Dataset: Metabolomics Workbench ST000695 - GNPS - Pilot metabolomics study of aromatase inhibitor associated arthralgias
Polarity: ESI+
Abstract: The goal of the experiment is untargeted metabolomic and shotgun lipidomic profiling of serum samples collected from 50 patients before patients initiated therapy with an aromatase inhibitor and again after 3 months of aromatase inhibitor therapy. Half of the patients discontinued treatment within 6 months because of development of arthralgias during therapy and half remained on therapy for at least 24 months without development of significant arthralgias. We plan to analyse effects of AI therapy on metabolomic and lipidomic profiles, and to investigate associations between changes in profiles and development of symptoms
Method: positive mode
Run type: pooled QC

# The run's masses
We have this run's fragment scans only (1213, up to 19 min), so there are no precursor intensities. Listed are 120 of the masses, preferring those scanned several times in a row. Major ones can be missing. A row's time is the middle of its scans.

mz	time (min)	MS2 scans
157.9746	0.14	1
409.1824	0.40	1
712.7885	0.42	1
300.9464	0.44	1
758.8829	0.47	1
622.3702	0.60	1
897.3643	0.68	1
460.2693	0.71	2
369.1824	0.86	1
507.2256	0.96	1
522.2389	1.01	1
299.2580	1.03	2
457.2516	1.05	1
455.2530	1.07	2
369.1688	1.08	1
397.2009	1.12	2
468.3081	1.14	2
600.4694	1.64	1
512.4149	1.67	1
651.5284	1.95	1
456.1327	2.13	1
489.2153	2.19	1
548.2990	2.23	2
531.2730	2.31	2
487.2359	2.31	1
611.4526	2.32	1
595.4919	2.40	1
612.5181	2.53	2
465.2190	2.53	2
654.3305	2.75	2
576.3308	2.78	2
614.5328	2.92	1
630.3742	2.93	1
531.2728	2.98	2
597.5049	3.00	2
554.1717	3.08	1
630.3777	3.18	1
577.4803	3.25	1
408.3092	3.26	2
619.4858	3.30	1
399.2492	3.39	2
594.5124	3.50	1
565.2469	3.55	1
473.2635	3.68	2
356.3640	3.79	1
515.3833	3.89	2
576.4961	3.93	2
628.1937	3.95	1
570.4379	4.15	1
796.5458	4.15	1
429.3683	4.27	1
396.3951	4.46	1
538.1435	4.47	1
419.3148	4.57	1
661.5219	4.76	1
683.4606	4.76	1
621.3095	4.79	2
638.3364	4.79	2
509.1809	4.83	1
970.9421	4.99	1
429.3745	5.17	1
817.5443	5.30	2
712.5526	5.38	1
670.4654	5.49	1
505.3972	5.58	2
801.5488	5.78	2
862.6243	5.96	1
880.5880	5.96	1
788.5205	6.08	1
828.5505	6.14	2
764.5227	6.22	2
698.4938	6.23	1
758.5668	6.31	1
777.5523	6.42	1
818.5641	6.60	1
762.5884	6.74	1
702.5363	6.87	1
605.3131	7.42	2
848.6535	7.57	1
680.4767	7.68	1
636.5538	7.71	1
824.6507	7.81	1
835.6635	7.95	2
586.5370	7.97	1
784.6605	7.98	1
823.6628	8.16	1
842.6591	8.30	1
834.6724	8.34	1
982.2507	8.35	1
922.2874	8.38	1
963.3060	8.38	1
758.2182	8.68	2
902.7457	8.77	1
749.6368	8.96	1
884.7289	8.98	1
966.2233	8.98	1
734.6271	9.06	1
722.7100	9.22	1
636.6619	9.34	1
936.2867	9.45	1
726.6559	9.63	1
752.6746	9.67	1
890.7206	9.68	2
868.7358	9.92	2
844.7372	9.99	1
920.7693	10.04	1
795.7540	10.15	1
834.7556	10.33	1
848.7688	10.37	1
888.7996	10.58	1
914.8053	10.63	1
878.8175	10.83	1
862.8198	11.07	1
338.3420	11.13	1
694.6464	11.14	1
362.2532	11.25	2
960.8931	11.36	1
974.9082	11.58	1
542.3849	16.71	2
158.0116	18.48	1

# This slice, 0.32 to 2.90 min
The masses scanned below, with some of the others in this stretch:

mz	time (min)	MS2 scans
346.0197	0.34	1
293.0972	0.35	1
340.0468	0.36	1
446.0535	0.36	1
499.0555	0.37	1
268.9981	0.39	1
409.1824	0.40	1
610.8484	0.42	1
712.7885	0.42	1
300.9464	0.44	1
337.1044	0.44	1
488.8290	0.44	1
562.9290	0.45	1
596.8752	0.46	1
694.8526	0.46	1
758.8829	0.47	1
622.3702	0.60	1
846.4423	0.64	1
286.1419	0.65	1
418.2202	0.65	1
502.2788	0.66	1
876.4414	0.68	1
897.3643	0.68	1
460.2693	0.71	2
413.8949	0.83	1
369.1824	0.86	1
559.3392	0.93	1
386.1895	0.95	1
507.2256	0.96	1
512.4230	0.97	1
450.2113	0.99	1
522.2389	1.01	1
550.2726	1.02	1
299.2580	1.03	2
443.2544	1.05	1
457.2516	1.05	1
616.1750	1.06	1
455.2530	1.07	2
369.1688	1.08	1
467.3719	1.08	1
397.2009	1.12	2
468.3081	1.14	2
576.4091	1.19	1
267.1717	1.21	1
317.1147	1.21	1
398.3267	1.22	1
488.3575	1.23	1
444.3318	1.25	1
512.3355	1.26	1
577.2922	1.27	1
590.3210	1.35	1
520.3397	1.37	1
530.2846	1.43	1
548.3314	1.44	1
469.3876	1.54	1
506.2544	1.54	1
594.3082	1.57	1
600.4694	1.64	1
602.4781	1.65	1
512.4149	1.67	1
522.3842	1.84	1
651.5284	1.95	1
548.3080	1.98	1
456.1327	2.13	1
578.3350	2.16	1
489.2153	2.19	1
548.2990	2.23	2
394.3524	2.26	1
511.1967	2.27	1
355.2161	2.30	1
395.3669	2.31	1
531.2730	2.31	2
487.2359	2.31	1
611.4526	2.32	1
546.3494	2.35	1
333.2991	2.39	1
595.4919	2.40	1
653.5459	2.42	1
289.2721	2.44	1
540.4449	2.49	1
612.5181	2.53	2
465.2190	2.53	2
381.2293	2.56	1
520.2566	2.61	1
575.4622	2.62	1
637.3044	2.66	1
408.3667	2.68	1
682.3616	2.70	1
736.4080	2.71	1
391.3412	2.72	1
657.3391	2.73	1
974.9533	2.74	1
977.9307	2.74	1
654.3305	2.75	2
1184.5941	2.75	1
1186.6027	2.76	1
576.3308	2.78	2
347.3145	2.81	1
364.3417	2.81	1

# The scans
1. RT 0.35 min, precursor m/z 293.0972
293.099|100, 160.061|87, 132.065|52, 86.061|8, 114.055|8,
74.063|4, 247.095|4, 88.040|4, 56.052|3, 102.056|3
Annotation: EDTA, C10H16N2O8, [M+H]+, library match (level 2). SMILES OC(=O)CN(CCN(CC(=O)O)CC(=O)O)CC(=O)O. Belongs to Organic acids and derivatives > Carboxylic acids and derivatives.
Assigned peaks:
86.061 C4H8NO+
88.040 C3H6NO2+
102.056 C4H8NO2+ (loss of C6H9NO6)
114.055 C5H8NO2+ (loss of C5H9NO6)
132.065 C5H10NO3+ (loss of C5H7NO5)
160.061 C6H10NO4+ (loss of C4H7NO4)
293.099 C10H17N2O8+ (precursor)

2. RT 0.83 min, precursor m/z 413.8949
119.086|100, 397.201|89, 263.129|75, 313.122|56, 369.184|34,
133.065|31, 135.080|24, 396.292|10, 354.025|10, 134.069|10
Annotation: Low-mass fragments fit 119.086 C9H11+.

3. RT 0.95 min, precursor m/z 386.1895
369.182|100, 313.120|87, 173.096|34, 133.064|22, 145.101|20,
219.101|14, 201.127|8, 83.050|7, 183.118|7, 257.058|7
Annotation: Low-mass fragments fit 145.101 C11H13+, 83.050 C5H7O+.

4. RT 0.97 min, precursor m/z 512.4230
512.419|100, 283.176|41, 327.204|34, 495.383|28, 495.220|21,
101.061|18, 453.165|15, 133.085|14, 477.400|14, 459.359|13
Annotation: Low-mass fragments fit 101.061 C5H9O2+.

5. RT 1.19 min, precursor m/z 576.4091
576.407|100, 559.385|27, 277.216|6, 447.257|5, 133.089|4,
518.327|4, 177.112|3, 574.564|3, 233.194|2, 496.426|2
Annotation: Ion C29H55N5NaO5+; neutral C29H55N5O5, RDBE 5; structure open.
Assigned peaks:
447.257 C21H36N4NaO5+ (loss of C8H19N)
496.426 C27H54N5O3+ (loss of C2HNaO2)
559.385 C29H52N4NaO5+ (loss of NH3)
576.407 C29H55N5NaO5+ (precursor)

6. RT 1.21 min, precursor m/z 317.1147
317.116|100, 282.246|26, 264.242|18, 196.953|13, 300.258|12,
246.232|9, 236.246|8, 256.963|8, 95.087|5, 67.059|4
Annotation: Unknown.

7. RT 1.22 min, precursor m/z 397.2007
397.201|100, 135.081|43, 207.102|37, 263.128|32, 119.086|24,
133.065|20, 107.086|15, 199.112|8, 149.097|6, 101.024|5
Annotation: Best ion formula, uncertain: C24H29O5+. Confidence 0.58.
Structure candidates for C24H30O6 [M+H-H2O]+, most likely first:
Dimethyldibenzylidene sorbitol, Cc1ccc(C2OC3COC(c4ccc(C)c(C)c4)OC3C(C(O)CO)O2)cc1C, p=0.10
Cc1cc(C)cc(C2OC3COC(c4cc(C)cc(C)c4)OC3C(C(O)CO)O2)c1, p=0.03
not listed, p=0.87
Assigned peaks:
101.024 C4H5O3+
107.086 C8H11+
119.086 C9H11+
133.065 C9H9O+
135.081 C9H11O+
149.097 C10H13O+
199.112 C14H15O+ (loss of C10H14O4)
207.102 C12H15O3+ (loss of C12H14O2)
263.128 C15H19O4+ (loss of C9H10O)
397.201 C24H29O5+ (precursor)

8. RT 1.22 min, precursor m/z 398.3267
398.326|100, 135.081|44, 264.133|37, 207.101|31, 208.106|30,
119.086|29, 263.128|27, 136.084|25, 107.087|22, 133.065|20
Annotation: Best ion formula, uncertain: C23H44NO4+.

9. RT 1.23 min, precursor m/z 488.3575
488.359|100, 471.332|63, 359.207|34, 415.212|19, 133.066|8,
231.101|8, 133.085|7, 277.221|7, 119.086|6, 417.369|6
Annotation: [M+NH4]+ of C26H46O7, probably CC(C)(C)CC(C)(C)c1ccc(OCCOCCOCCOCCOCCOCCO)cc1. Confidence 0.76. Likely class: Benzene and substituted derivatives.
Structure candidates for C26H46O7 [M+NH4]+, most likely first:
CC(C)(C)CC(C)(C)c1ccc(OCCOCCOCCOCCOCCOCCO)cc1, p=0.76
not listed, p=0.24
Assigned peaks:
119.086 C9H11+
133.066 C9H9O+
231.101 C14H15O3+
359.207 C18H31O7+ (loss of C8H19N)
471.332 C26H47O7+ (loss of NH3)
488.359 C26H50NO7+ (precursor)

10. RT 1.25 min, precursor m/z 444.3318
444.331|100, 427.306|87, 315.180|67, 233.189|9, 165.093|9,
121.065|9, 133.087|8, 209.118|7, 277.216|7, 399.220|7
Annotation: [M+NH4]+ of C24H42O6, probably CC(C)(C)CC(C)(C)c1ccc(OCCOCCOCCOCCOCCO)cc1. Confidence 0.77. Likely class: Benzene and substituted derivatives.
Structure candidates for C24H42O6 [M+NH4]+, most likely first:
CC(C)(C)CC(C)(C)c1ccc(OCCOCCOCCOCCOCCO)cc1, p=0.77
not listed, p=0.23
Assigned peaks:
121.065 C8H9O+
209.118 C12H17O3+
315.180 C16H27O6+ (loss of C8H19N)
427.306 C24H43O6+ (loss of NH3)
444.331 C24H46NO6+ (precursor)

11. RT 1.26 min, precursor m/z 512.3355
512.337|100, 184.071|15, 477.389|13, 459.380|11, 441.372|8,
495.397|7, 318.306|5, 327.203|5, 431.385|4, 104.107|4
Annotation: Composition C24H51NO8P+; not identified further. This scan alone may not settle the call.

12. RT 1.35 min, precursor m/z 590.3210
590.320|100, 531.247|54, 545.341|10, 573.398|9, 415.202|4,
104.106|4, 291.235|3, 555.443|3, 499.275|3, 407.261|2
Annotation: Likely the lipid LPC 22:6 (C30H50NO7P, [M+Na]+). Confidence 0.71.
Assigned peaks:
104.106 C5H14NO+
415.202 C22H33NaO4P+ (loss of C8H17NO3)
531.247 C27H41NaO7P+ (loss of C3H9N)
590.320 C30H50NNaO7P+ (precursor)

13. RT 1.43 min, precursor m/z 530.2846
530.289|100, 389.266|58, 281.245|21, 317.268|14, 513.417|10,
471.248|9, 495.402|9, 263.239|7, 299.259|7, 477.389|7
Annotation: Losses from the precursor: C2H8NO4P to 389.266.

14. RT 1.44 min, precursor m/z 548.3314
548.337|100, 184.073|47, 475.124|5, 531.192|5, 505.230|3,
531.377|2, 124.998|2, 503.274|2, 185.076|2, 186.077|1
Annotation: Best ion formula, uncertain: C27H51NO8P+. Confidence 0.82.
Assigned peaks:
184.073 C5H15NO4P+
548.337 C27H51NO8P+ (precursor)

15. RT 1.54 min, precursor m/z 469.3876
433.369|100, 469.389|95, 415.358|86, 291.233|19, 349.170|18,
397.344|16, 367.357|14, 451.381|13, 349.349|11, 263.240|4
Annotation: Likely formula C28H52O5 ([M+H]+, ion C28H53O5+). Confidence 0.85.
Assigned peaks:
349.349 C24H45O+ (loss of C4H8O4)
367.357 C24H47O2+ (loss of C4H6O3)
415.358 C28H47O2+ (loss of 3 H2O)
433.369 C28H49O3+ (loss of 2 H2O)
451.381 C28H51O4+ (loss of H2O)
469.389 C28H53O5+ (precursor)

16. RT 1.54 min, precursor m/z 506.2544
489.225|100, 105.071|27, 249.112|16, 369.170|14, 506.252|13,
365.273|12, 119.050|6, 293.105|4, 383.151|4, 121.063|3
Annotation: Best ion formula, uncertain: C30H36NO6+. Confidence 0.57.
Assigned peaks:
105.071 C8H9+
119.050 C8H7O+
249.112 C14H17O4+
369.170 C22H25O5+ (loss of C8H11NO)
489.225 C30H33O6+ (loss of NH3)
506.252 C30H36NO6+ (precursor)

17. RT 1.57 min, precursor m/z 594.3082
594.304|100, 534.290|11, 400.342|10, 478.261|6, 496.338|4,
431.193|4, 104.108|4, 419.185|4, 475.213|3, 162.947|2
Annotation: Losses from the precursor: C2H4O2 to 534.290. Low-mass fragments fit 104.108 C5H14NO+. Possible markers: 104.108 (choline).

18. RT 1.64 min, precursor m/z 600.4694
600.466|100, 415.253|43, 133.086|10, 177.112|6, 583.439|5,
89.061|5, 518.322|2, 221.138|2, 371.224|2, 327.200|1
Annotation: [M+NH4]+ of C30H62O10; a weak lead is Polidocanol, CCCCCCCCCCCCOCCOCCOCCOCCOCCOCCOCCOCCOCCO or something close to it. Confidence 0.65. Likely class: Organooxygen compounds.
Assigned peaks:
89.061 C4H9O2+
133.086 C6H13O3+
177.112 C8H17O4+
221.138 C10H21O5+
415.253 C18H39O10+ (loss of C12H27N)
583.439 C30H63O10+ (loss of NH3)
600.466 C30H66NO10+ (precursor)

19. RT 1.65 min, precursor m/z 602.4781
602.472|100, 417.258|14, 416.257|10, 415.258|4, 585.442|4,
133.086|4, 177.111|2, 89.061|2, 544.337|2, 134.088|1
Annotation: Best ion formula, uncertain: C30H66NO10+. What was isolated is the M+2 isotope of that ion.

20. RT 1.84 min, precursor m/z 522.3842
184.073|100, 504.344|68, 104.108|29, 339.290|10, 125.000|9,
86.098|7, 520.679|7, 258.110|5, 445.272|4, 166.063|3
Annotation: Low-mass fragments fit 104.108 C5H14NO+, 86.098 C5H12N+. Possible markers: 104.108 (choline).

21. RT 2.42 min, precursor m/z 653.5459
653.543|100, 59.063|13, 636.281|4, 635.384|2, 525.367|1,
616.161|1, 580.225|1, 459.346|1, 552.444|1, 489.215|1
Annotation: Composition C38H73N2O6+; not identified further. Another ion of the same compound would help confirm this.

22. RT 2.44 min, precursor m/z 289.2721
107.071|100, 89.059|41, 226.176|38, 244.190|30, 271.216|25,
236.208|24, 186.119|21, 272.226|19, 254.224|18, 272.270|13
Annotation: Composition C17H37O3+; not identified further. This scan alone may not settle the call.

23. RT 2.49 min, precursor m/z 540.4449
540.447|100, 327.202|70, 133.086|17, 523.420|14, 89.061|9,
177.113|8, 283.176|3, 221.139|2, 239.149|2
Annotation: Likely formula C28H58O8 ([M+NH4]+, ion C28H62NO8+). Confidence 0.87.
Structure candidates for C28H58O8 [M+NH4]+, most likely first:
CCCCCCCCCCCCCCOCCOCCOCCOCCOCCOCCOCCO, p=0.26
CCCCCCCCCCCCC(C)OCCOCCOCCOCCOCCOCCOCCO (in silico), p=0.06
not listed, p=0.68
Assigned peaks:
327.202 C14H31O8+
523.420 C28H59O8+ (loss of NH3)
540.447 C28H62NO8+ (precursor)

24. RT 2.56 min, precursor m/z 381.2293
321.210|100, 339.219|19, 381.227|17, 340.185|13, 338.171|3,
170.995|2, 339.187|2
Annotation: Candidate ion formulas, none certain: C18H37O6S+, score 0.12. Losses from the precursor: C2H2O to 339.219, C2H4O2 to 321.210.

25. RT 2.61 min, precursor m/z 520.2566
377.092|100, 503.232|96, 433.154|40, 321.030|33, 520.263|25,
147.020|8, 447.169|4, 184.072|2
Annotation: Candidate ion formulas, none certain: C28H39KN3O4+, score 0.65; C33H34N3O3+, score 0.20. Top candidate: [M+K]+ of C28H39N3O4. Assuming C28H39KN3O4+: assigned ions: 503.232 C28H36KN2O4+, 447.169 C24H28KN2O4+, 433.154 C23H26KN2O4+, 377.092 C19H18KN2O4+, 321.030 C15H10KN2O4+. Losses from the precursor: NH3 to 503.232.

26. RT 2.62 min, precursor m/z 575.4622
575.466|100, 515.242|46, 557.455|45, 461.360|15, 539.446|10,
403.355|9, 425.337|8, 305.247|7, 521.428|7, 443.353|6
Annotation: Losses from the precursor: H2O to 557.455, 2 H2O to 539.446.

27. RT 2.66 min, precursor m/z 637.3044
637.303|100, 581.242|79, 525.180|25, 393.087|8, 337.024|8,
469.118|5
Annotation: Best ion formula, uncertain: C33H51O8P2+. Another ion of the same compound would help confirm this. Confidence 0.72.
Assigned peaks:
337.024 C11H15O8P2+
393.087 C15H23O8P2+
469.118 C21H27O8P2+ (loss of C12H24)
525.180 C25H35O8P2+ (loss of C8H16)
581.242 C29H43O8P2+ (loss of C4H8)
637.303 C33H51O8P2+ (precursor)

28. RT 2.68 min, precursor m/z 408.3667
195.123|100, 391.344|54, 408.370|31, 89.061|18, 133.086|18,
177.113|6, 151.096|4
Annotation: [M+NH4]+ of C22H46O5; a weak lead is 2-[2-[2-(2-tetradecoxyethoxy)ethoxy]ethoxy]ethanol, CCCCCCCCCCCCCCOCCOCCOCCOCCO or something close to it. Confidence 0.51. Likely class: Organooxygen compounds.
Assigned peaks:
151.096 C6H15O4+
195.123 C8H19O5+
391.344 C22H47O5+ (loss of NH3)
408.370 C22H50NO5+ (precursor)

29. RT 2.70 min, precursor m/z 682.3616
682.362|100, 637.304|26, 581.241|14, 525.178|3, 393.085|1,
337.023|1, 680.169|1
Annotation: Candidate ion formulas, none certain: C35H56NO10S+, score 0.16. Losses from the precursor: C2H7N to 637.304.

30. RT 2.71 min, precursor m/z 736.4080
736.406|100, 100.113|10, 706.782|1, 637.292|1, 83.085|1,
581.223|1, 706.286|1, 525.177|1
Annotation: Low-mass fragments fit 100.113 C6H14N+, 83.085 C6H11+.

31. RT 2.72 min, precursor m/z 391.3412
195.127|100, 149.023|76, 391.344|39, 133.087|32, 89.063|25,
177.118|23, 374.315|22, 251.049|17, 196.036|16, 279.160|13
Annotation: Comes out with scan 28, and the two masses fit one molecule, C22H46O5, as [M+NH4]+ there and [M+H]+ here. The ion is then C22H47O5+.

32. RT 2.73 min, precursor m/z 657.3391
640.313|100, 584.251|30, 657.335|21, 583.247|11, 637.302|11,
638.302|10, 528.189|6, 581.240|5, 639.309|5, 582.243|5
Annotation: Candidate ion formulas, none certain: C39H44F3N4O2+, score 0.11; C32H53N2O10S+, score 0.08. Losses from the precursor: NH3 to 640.313.

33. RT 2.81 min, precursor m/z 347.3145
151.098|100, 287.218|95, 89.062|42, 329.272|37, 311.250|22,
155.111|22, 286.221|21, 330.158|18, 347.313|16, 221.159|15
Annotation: Best ion formula, uncertain: C20H43O4+. This scan alone may not settle the call.

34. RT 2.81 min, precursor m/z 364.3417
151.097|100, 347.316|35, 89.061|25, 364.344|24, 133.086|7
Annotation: [M+NH4]+ of C20H42O4; probably 2-[2-(2-tetradecoxyethoxy)ethoxy]ethanol, CCCCCCCCCCCCCCOCCOCCOCCO or a near isomer. Confidence 0.72. Likely class: Organooxygen compounds.
Assigned peaks:
151.097 C6H15O4+
347.316 C20H43O4+ (loss of NH3)
364.344 C20H46NO4+ (precursor)

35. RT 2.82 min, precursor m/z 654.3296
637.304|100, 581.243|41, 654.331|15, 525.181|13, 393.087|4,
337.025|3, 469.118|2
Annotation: [M+NH4]+ of C33H50O8P2; best candidate, uncertain: CC(C)(C)c1ccc(OP2(=O)OCC3(CO2)COP(=O)(Oc2ccc(C(C)(C)C)cc2C(C)(C)C)OC3)c(C(C)(C)C)c1. Confidence 0.63.
Structure candidates for C33H50O8P2 [M+NH4]+, most likely first:
CC(C)(C)c1ccc(OP2(=O)OCC3(CO2)COP(=O)(Oc2ccc(C(C)(C)C)cc2C(C)(C)C)OC3)c(C(C)(C)C)c1, p=0.63
not listed, p=0.37
Assigned peaks:
525.181 C25H35O8P2+ (loss of C8H19N)
581.243 C29H43O8P2+ (loss of C4H11N)
637.304 C33H51O8P2+ (loss of NH3)
654.331 C33H54NO8P2+ (precursor)

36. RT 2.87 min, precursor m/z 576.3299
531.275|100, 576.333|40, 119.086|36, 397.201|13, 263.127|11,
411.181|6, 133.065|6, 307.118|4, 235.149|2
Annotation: Candidate ion formulas, none certain: C28H51NO9P+, score 0.32; C35H46NO6+, score 0.23. Losses from the precursor: C2H7N to 531.275. Low-mass fragments fit 119.086 C9H11+.

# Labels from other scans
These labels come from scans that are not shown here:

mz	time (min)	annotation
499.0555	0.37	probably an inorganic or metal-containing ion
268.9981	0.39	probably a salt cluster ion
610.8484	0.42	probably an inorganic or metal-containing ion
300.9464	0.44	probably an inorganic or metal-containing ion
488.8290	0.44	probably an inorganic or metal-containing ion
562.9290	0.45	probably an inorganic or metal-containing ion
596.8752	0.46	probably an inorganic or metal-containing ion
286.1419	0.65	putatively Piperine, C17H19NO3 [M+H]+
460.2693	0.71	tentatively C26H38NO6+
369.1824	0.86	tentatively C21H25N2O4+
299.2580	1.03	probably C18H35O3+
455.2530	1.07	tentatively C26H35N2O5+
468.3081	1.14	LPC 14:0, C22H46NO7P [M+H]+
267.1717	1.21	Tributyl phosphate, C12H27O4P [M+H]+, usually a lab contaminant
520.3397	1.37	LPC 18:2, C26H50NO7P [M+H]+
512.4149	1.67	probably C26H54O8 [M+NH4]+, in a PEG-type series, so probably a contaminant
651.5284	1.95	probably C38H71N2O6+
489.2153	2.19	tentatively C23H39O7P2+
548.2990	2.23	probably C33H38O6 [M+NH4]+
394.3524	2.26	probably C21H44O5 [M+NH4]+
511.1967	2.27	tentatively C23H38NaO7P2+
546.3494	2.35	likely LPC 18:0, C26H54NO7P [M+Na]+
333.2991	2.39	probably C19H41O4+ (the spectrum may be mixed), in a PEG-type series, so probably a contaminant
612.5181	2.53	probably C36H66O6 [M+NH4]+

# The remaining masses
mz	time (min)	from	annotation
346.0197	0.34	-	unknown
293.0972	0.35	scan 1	putatively EDTA, C10H16N2O8 [M+H]+, usually a lab contaminant
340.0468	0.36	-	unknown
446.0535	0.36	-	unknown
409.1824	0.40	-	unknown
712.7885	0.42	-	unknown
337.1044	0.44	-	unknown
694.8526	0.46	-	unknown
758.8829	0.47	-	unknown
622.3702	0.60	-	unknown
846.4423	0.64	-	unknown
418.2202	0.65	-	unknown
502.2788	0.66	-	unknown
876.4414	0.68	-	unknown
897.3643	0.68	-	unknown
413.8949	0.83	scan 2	unknown
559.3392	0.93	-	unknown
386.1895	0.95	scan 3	unknown
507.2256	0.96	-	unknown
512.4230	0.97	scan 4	unknown
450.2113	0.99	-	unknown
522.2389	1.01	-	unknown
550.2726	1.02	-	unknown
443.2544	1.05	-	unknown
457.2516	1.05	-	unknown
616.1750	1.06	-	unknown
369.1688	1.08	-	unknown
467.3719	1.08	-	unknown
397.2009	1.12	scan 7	tentatively C24H29O5+
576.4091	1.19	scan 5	C29H55N5NaO5+
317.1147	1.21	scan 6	unknown
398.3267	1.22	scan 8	tentatively C23H44NO4+
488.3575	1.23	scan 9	likely CC(C)(C)CC(C)(C)c1ccc(OCCOCCOCCOCCOCCOCCO)cc1, C26H46O7 [M+NH4]+, usually a lab contaminant
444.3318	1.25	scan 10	likely CC(C)(C)CC(C)(C)c1ccc(OCCOCCOCCOCCOCCO)cc1, C24H42O6 [M+NH4]+, usually a lab contaminant
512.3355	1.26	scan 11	probably C24H51NO8P+
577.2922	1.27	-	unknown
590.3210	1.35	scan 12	likely LPC 22:6, C30H50NO7P [M+Na]+
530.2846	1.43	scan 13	unknown
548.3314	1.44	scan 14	tentatively C27H51NO8P+
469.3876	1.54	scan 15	probably C28H52O5 [M+H]+
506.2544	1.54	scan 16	tentatively C30H36NO6+
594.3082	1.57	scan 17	unknown
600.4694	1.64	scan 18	tentatively Polidocanol or an isomer, C30H62O10 [M+NH4]+, usually a lab contaminant
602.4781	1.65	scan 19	perhaps an isotope peak of C30H66NO10+
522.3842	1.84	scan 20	unknown
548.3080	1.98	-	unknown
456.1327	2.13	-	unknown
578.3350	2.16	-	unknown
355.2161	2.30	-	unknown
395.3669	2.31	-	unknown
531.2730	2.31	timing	probably [M+H]+ of the molecule that gives 548.2990 (C33H38O6)
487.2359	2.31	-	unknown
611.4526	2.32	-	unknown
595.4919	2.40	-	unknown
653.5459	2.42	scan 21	probably C38H73N2O6+
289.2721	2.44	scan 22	probably C17H37O3+, in a PEG-type series, so probably a contaminant
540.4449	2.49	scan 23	probably C28H58O8 [M+NH4]+, in a PEG-type series, so probably a contaminant
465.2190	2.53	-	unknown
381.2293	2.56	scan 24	unknown
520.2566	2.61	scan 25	unknown
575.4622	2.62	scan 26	unknown
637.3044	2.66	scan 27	tentatively C33H51O8P2+
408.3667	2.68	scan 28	tentatively 2-[2-[2-(2-tetradecoxyethoxy)ethoxy]ethoxy]ethanol or an isomer, C22H46O5 [M+NH4]+, usually a lab contaminant
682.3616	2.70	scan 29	unknown
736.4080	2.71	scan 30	unknown
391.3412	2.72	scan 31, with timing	probably [M+H]+ of the molecule that gives 408.3667 (C22H46O5), usually a lab contaminant
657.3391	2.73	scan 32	unknown
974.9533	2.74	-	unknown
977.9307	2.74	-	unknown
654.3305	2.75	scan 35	tentatively CC(C)(C)c1ccc(OP2(=O)OCC3(CO2)COP(=O)(Oc2ccc(C(C)(C)C)cc2C(C)(C)C)OC3)c(C(C)(C)C)c1, C33H50O8P2 [M+NH4]+, usually a lab contaminant
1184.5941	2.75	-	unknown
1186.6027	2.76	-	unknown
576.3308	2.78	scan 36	unknown
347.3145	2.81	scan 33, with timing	probably [M+H]+ of the molecule that gives 364.3417 (likely 2-[2-(2-tetradecoxyethoxy)ethoxy]ethanol or an isomer), usually a lab contaminant
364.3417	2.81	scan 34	likely 2-[2-(2-tetradecoxyethoxy)ethoxy]ethanol or an isomer, C20H42O4 [M+NH4]+, usually a lab contaminant

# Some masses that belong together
- At 2.23 min, 2 masses probably come from one molecule, C33H38O6: 548.2990 [M+NH4]+ and 531.2730 [M+H]+.
- At 2.68 min, 2 masses probably come from one molecule, tentatively 2-[2-[2-(2-tetradecoxyethoxy)ethoxy]ethoxy]ethanol or an isomer (C22H46O5), usually a lab contaminant: 408.3667 [M+NH4]+ and 391.3412 [M+H]+.
- At 2.81 min, 2 masses probably come from one molecule, likely 2-[2-(2-tetradecoxyethoxy)ethoxy]ethanol or an isomer (C20H42O4), usually a lab contaminant: 364.3417 [M+NH4]+ and 347.3145 [M+H]+.